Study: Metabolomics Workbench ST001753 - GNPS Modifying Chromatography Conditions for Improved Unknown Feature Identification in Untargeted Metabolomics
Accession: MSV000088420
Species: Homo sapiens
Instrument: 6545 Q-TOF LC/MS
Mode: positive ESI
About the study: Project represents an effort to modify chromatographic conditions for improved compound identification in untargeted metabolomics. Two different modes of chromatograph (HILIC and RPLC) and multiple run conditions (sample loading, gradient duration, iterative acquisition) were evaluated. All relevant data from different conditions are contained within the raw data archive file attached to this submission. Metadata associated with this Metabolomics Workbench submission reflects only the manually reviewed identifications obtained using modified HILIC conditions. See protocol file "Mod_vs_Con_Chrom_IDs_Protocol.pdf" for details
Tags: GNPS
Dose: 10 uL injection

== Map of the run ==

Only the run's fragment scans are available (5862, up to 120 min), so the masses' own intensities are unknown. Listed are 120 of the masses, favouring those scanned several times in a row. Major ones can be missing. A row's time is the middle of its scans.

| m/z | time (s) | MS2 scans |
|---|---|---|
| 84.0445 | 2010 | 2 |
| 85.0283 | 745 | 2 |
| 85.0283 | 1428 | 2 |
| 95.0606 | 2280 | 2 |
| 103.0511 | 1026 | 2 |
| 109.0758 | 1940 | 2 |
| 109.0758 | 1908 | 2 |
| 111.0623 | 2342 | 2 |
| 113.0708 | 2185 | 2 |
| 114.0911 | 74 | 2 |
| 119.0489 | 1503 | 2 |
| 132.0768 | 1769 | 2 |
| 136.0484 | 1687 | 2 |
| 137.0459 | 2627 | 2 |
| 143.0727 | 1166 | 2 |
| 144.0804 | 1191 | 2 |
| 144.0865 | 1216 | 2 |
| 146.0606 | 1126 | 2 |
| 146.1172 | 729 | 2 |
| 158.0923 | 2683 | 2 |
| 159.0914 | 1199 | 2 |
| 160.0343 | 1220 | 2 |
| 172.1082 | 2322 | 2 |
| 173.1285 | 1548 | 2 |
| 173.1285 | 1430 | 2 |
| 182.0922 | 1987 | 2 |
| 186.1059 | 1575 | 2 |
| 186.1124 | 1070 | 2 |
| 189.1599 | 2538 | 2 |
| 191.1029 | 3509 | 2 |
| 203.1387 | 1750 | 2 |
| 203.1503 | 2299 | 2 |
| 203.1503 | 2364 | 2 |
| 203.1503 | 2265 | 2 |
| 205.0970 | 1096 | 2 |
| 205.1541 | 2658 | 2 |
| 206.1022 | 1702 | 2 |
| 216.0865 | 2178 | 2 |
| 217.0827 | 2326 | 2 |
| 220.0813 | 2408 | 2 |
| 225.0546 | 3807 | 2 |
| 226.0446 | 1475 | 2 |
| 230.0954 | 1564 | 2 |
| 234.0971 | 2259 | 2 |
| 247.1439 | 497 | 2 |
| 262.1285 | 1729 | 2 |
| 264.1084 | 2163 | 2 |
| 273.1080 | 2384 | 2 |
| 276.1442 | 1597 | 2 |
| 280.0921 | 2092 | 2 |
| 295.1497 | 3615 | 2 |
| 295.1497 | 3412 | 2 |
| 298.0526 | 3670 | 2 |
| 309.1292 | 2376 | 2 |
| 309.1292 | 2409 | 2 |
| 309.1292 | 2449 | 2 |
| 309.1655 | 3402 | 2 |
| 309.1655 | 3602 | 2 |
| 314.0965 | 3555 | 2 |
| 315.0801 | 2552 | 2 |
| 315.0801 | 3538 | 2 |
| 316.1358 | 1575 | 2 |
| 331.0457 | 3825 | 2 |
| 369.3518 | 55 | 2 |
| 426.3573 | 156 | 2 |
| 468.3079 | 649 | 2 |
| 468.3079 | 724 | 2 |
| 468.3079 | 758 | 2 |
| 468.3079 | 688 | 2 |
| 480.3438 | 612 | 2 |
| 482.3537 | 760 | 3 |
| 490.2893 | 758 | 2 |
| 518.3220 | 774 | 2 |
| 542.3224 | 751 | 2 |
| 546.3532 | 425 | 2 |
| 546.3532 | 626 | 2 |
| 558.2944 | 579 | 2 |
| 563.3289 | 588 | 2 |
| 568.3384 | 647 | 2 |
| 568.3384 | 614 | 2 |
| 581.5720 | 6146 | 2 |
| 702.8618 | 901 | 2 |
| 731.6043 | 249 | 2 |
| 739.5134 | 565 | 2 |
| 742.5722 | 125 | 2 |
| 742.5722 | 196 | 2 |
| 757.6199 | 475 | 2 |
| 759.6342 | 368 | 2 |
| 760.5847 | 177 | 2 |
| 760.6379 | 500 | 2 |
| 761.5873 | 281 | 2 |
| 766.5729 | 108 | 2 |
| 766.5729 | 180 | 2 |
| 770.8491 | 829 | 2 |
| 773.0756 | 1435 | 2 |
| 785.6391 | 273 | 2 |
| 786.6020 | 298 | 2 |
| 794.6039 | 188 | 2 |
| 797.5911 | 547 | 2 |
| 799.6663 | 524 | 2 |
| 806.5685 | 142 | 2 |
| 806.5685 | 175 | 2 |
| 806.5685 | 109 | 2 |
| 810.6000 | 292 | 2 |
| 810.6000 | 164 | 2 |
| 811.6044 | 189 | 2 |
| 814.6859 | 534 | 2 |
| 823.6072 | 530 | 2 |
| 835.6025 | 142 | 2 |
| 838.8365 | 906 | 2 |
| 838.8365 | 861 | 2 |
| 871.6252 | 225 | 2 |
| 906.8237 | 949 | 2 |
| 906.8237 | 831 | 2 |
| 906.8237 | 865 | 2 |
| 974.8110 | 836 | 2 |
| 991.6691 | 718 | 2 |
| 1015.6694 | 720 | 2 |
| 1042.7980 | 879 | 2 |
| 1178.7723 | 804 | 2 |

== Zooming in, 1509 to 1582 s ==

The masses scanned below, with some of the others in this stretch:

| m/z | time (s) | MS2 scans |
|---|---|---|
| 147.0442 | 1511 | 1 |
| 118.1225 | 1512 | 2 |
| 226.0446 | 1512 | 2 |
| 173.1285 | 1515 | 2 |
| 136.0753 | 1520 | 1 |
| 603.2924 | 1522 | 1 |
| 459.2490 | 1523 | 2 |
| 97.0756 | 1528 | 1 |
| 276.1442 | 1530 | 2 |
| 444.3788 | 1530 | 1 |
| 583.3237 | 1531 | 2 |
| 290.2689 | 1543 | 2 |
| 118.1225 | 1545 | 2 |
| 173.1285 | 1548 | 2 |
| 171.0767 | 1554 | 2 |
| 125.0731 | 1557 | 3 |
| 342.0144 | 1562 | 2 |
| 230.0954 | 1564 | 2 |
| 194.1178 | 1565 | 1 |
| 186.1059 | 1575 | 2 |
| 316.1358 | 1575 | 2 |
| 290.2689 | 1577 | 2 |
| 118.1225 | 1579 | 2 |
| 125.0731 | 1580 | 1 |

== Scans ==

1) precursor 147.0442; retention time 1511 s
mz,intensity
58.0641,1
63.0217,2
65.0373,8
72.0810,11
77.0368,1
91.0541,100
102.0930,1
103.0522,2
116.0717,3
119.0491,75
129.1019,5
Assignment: Ion formula C9H7O2+; adduct and structure open. Estimated probability 1.00.
Annotated peaks: 91.0541 = C7H7+; 119.0491 = C8H7O+

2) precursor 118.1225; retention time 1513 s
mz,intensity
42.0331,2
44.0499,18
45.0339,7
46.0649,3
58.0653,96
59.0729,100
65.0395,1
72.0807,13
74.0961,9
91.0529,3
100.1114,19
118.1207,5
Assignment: [M+H]+ of C6H15NO, probably N,N-Diethylethanolamine, CCN(CC)CCO. Estimated probability 0.80. Class: Organonitrogen compounds.
Chance of each structure for C6H15NO [M+H]+: N,N-Diethylethanolamine, CCN(CC)CCO (0.80); other (0.20)
Annotated peaks: 44.0499 = C2H6N+; 45.0339 = C2H5O+; 58.0653 = C3H8N+; 72.0807 = C4H10N+; 74.0961 = C4H12N+; 100.1114 = C6H14N+

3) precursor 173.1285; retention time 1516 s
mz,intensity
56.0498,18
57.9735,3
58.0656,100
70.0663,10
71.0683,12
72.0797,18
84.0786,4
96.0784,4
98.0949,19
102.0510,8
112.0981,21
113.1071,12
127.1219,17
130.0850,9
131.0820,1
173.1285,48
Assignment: C8H17N2O2+; most likely C8H16N2O2 as [M+H]+. No structure assigned. A better scan would help confirm this. Estimated probability 0.93.
Chance of each structure for C8H16N2O2 [M+H]+: 2-(1,4-dimethylpiperazin-2-yl)acetic acid, CN1CCN(C)C(CC(=O)O)C1 (0.37); other (0.63)
Annotated peaks: 56.0498 = C3H6N+; 58.0656 = C3H8N+; 72.0797 = C4H10N+; 113.1071 = C6H13N2+; 127.1219 = C7H15N2+; 173.1285 = C8H17N2O2+ (precursor)

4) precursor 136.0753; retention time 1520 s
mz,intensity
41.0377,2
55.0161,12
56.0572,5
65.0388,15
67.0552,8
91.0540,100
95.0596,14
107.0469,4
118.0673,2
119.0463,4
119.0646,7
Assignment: Ion formula C8H10NO+; adduct and structure open. Estimated probability 0.98. Class: Phenols. A better scan would help confirm this.
Annotated peaks: 65.0388 = C5H5+; 91.0540 = C7H7+

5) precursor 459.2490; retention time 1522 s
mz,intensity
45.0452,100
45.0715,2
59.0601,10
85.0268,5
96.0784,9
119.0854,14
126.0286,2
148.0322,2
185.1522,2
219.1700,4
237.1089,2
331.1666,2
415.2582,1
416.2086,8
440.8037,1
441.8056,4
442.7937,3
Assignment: By mass alone: 119.0854 C9H11+, 59.0601 C2H7N2+. Formula: undetermined. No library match.

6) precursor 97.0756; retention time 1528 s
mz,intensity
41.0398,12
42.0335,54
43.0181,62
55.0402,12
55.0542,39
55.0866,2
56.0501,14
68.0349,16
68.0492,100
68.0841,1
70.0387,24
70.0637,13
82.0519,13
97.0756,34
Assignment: Ion formula C5H9N2+; adduct and structure open. Estimated probability 1.00.
Annotated peaks: 42.0335 = C2H4N+; 55.0542 = C4H7+; 56.0501 = C3H6N+; 68.0492 = C4H6N+; 97.0756 = C5H9N2+ (precursor)

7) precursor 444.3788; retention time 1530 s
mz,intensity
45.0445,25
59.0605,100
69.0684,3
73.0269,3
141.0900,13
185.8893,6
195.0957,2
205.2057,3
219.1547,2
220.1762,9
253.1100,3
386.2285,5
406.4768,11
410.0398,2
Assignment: By mass alone: 59.0605 C2H7N2+. Tentative formulas, best first: C24H50N3O4+ 0.17. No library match.

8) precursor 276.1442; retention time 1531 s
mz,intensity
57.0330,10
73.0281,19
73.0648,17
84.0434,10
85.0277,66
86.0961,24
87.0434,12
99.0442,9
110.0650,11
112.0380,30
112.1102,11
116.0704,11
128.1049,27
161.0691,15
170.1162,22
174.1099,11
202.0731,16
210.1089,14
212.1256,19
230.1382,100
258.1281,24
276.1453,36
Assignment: C12H22NO6+; most likely C12H21NO6 as [M+H]+. No structure assigned. Estimated probability 0.77. Class: Carboxylic acids and derivatives.
Annotated peaks: 57.0330 = C3H5O+; 73.0281 = C3H5O2+; 73.0648 = C4H9O+; 84.0434 = C4H6NO+; 85.0277 = C4H5O2+; 86.0961 = C5H12N+; 87.0434 = C4H7O2+; 99.0442 = C5H7O2+; 116.0704 = C5H10NO2+; 230.1382 = C11H20NO4+; 276.1453 = C12H22NO6+ (precursor)

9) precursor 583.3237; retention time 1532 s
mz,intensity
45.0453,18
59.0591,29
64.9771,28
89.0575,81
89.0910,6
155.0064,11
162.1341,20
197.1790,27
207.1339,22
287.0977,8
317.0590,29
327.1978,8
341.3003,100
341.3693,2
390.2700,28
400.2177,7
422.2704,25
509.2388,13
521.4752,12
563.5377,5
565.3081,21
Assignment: Ion formula probably C27H52O11P+. A better scan would help confirm this. Much of the strong signal is not assigned to this ion.

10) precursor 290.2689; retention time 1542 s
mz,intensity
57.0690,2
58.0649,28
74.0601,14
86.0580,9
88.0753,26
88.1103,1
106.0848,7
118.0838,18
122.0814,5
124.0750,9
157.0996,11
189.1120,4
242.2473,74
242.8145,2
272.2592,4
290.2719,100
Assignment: Tentative formulas, best first: C16H36NO3+ 0.90. If right, neutral C16H35NO3, [M+H]+. Under C16H36NO3+: fragments: 272.2592 C16H34NO2+, 242.2473 C15H32NO+, 122.0814 C4H12NO3+, 88.0753 C4H10NO+, 74.0601 C3H8NO+, 58.0649 C3H8N+. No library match.

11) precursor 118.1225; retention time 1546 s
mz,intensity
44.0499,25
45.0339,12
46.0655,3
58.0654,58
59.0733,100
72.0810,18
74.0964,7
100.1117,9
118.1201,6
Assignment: Ion formula C6H16NO+; adduct and structure open. Estimated probability 1.00. Class: Organonitrogen compounds.
Annotated peaks: 44.0499 = C2H6N+; 45.0339 = C2H5O+; 58.0654 = C3H8N+; 72.0810 = C4H10N+; 74.0964 = C4H12N+; 100.1117 = C6H14N+

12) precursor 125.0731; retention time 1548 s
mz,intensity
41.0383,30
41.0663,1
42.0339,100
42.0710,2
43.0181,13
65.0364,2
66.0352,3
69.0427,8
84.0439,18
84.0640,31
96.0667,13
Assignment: C6H9N2O+; most likely C6H8N2O as [M+H]+. No structure assigned. Estimated probability 0.84.
Chance of each structure for C6H8N2O [M+H]+: 2,4-dimethyl-1H-pyrimidin-6-one, Cc1cc(=O)[nH]c(C)n1 (0.07); 2,5-dimethyl-5H-pyrimidin-4-one, CC1=NC(=O)C(C)C=N1 (0.07); 5-methyl-7,7a-dihydroimidazo[5,1-b][1,3]oxazole, CC1=NCC2OC=CN12 (0.06); 7-methyl-1,4-dihydro-1,4-diazepin-5-one, CC1=CC(=O)NC=CN1 (0.05); other (0.75)
Annotated peaks: 41.0383 = C3H5+; 42.0339 = C2H4N+; 43.0181 = C2H3O+; 84.0439 = C4H6NO+

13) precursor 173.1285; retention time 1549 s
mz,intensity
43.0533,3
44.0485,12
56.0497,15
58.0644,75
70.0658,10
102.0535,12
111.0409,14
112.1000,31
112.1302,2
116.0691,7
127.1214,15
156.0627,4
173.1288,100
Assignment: C8H17N2O2+; most likely C8H16N2O2 as [M+H]+. No structure assigned. Estimated probability 0.92. Class: Carboxylic acids and derivatives. A better scan would help confirm this.
Chance of each structure for C8H16N2O2 [M+H]+: 1,4-dimethyl-1,4-diazepane-2-carboxylic acid, CN1CCCN(C)C(C(=O)O)C1 (0.08); 2-(4-methyl-1,4-diazepan-1-yl)acetic acid, CN1CCCN(CC(=O)O)CC1 (0.07); 2-(1,4-diazepan-1-yl)propanoic acid, CC(C(=O)O)N1CCCNCC1 (0.03); other (0.82)
Annotated peaks: 44.0485 = C2H6N+; 56.0497 = C3H6N+; 58.0644 = C3H8N+; 70.0658 = C4H8N+; 173.1288 = C8H17N2O2+ (precursor)

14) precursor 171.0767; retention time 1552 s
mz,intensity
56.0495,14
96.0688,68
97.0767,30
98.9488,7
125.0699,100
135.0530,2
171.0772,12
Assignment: [M+H]+ of C7H10N2O3; best candidate, uncertain: 1-methyl-5-imidazolelactic acid, Cn1cncc1CC(O)C(=O)O. Estimated probability 0.58. Class: Azoles. A better scan would help confirm this.
Chance of each structure for C7H10N2O3 [M+H]+: 1-methyl-5-imidazolelactic acid, Cn1cncc1CC(O)C(=O)O (0.58); 2-hydroxy-3-(1-methylimidazol-4-yl)propanoic acid, Cn1cnc(CC(O)C(=O)O)c1 (0.06); other (0.36)
Annotated peaks: 56.0495 = C3H6N+; 97.0767 = C5H9N2+; 125.0699 = C6H9N2O+; 171.0772 = C7H11N2O3+ (precursor)

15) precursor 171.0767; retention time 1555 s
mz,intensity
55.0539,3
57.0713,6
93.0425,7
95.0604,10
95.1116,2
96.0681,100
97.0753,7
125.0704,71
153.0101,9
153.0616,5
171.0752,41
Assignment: [M+H]+ of C7H10N2O3; best candidate, uncertain: 1-methyl-5-imidazolelactic acid, Cn1cncc1CC(O)C(=O)O. Estimated probability 0.54. Class: Azoles.
Chance of each structure for C7H10N2O3 [M+H]+: 1-methyl-5-imidazolelactic acid, Cn1cncc1CC(O)C(=O)O (0.54); 2-hydroxy-3-(1-methylimidazol-4-yl)propanoic acid, Cn1cnc(CC(O)C(=O)O)c1 (0.07); other (0.39)
Annotated peaks: 95.0604 = C5H7N2+; 97.0753 = C5H9N2+; 125.0704 = C6H9N2O+; 171.0752 = C7H11N2O3+ (precursor)

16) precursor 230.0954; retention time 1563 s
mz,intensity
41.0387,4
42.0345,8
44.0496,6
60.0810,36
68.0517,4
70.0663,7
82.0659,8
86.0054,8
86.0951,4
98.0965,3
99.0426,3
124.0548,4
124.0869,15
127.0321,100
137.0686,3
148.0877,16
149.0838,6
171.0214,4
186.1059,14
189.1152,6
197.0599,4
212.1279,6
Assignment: [M]+ of C9H16N3O2S. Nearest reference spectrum Ergothioneine, C(Cc1c[nH]c(=S)[nH]1)(C(=O)O)[N+](C)(C)C; the fit is partial, so an isomer is as likely. Class: Organic acids and derivatives > Carboxylic acids and derivatives.
Annotated peaks: 60.0810 = C3H10N+; 86.0054 = C3H4NS+; 127.0321 = C5H7N2S+; 171.0214 = C6H7N2O2S+; 186.1059 = C8H16N3S+

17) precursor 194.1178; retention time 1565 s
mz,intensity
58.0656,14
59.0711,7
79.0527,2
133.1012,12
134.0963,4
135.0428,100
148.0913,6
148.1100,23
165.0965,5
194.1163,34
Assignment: By mass alone: 133.1012 C10H13+, 58.0656 C3H8N+. Formula: undetermined. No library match.

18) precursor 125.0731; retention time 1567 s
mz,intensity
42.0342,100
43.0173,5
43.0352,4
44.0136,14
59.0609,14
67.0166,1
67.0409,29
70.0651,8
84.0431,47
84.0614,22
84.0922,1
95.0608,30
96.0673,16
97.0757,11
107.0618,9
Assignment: Ion formula C6H9N2O+; adduct and structure open. Estimated probability 0.90.
Annotated peaks: 42.0342 = C2H4N+; 43.0173 = C2H3O+; 44.0136 = CH2NO+; 59.0609 = C2H7N2+; 70.0651 = C4H8N+; 95.0608 = C5H7N2+; 97.0757 = C5H9N2+

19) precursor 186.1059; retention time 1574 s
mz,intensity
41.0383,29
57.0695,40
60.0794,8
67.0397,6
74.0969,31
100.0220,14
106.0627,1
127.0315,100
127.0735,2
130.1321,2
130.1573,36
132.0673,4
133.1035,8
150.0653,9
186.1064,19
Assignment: Ion formula probably C8H16N3S+. Estimated probability 0.57.
Chance of each structure for C8H16N3S [M]+: C[N+](C)(C)CCc1c[nH]c(=S)[nH]1 (0.19); C[N+](C)(C)CCn1cc[nH]c1=S (in silico) (0.03); other (0.78)
Annotated peaks: 41.0383 = C3H5+; 57.0695 = C4H9+; 74.0969 = C4H12N+; 100.0220 = C4H6NS+; 127.0315 = C5H7N2S+; 186.1064 = C8H16N3S+ (precursor)

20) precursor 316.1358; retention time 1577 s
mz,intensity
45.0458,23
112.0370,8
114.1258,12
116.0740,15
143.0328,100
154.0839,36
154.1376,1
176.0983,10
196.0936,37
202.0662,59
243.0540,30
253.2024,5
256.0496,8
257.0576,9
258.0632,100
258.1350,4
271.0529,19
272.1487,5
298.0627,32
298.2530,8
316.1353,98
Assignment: Ion formula probably C12H23NNaO7+. A better scan would help confirm this.

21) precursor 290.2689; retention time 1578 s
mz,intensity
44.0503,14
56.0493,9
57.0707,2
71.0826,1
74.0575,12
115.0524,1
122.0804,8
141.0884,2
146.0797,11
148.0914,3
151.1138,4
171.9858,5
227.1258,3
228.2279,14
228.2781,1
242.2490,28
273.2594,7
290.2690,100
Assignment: Ion formula C16H36NO3+; adduct and structure open. A better scan would help confirm this.

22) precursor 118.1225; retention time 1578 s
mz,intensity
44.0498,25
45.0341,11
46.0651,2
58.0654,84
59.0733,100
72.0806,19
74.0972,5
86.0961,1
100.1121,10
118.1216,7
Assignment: Ion formula C6H16NO+; adduct and structure open. Estimated probability 1.00. Class: Organonitrogen compounds.
Annotated peaks: 44.0498 = C2H6N+; 45.0341 = C2H5O+; 58.0654 = C3H8N+; 72.0806 = C4H10N+; 74.0972 = C4H12N+; 100.1121 = C6H14N+; 118.1216 = C6H16NO+ (precursor)

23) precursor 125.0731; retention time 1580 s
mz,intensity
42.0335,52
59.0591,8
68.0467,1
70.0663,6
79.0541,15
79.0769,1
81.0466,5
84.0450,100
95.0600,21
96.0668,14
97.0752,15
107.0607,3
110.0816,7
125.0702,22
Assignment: Ion formula probably C6H9N2O+. Estimated probability 0.88.
Annotated peaks: 42.0335 = C2H4N+; 84.0450 = C4H6NO+; 95.0600 = C5H7N2+; 97.0752 = C5H9N2+; 125.0702 = C6H9N2O+ (precursor)

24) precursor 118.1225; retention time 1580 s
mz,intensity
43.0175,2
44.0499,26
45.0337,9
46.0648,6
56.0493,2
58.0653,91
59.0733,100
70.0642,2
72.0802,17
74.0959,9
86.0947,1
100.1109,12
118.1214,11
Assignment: [M+H]+ of C6H15NO, probably N,N-Diethylethanolamine, CCN(CC)CCO. Estimated probability 0.80. Class: Organonitrogen compounds.
Chance of each structure for C6H15NO [M+H]+: N,N-Diethylethanolamine, CCN(CC)CCO (0.80); other (0.20)
Annotated peaks: 44.0499 = C2H6N+; 45.0337 = C2H5O+; 46.0648 = C2H8N+; 58.0653 = C3H8N+; 72.0802 = C4H10N+; 74.0959 = C4H12N+; 118.1214 = C6H16NO+ (precursor)

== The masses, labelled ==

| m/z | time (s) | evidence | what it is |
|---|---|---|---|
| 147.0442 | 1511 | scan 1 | C9H7O2+ |
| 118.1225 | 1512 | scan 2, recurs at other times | likely N,N-Diethylethanolamine, C6H15NO [M+H]+, usually a lab contaminant (perhaps background, or a peak's tail) |
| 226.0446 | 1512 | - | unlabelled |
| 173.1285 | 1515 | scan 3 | probably C8H16N2O2 [M+H]+ |
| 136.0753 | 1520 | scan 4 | probably C8H10NO+ |
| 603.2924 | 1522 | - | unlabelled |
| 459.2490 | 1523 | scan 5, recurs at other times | unlabelled (perhaps background, or a peak's tail) |
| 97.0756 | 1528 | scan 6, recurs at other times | C5H9N2+ (perhaps background, or a peak's tail) |
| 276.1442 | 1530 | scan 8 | probably C12H21NO6 [M+H]+ |
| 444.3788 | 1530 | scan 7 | unlabelled |
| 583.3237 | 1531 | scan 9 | tentatively C27H52O11P+ (the spectrum may be mixed) |
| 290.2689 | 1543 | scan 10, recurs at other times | unlabelled (perhaps background, or a peak's tail) |
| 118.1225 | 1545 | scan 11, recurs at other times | C6H16NO+ (perhaps background, or a peak's tail) |
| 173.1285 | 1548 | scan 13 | probably C8H16N2O2 [M+H]+ |
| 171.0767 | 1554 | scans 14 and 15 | tentatively 1-methyl-5-imidazolelactic acid, C7H10N2O3 [M+H]+ |
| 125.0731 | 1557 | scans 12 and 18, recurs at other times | probably C6H8N2O [M+H]+ (perhaps background, or a peak's tail) |
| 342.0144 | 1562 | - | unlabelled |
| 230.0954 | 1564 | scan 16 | tentatively Ergothioneine or an isomer, C9H16N3O2S [M]+ |
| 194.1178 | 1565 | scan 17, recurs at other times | unlabelled (perhaps background, or a peak's tail) |
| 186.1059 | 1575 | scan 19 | tentatively C8H16N3S+ |
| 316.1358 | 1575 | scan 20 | tentatively C12H23NNaO7+ |
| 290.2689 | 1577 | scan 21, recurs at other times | probably C16H36NO3+ (perhaps background, or a peak's tail) |
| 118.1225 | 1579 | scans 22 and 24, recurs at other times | likely N,N-Diethylethanolamine, C6H15NO [M+H]+, usually a lab contaminant (perhaps background, or a peak's tail) |
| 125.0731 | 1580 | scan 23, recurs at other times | tentatively C6H9N2O+ (perhaps background, or a peak's tail) |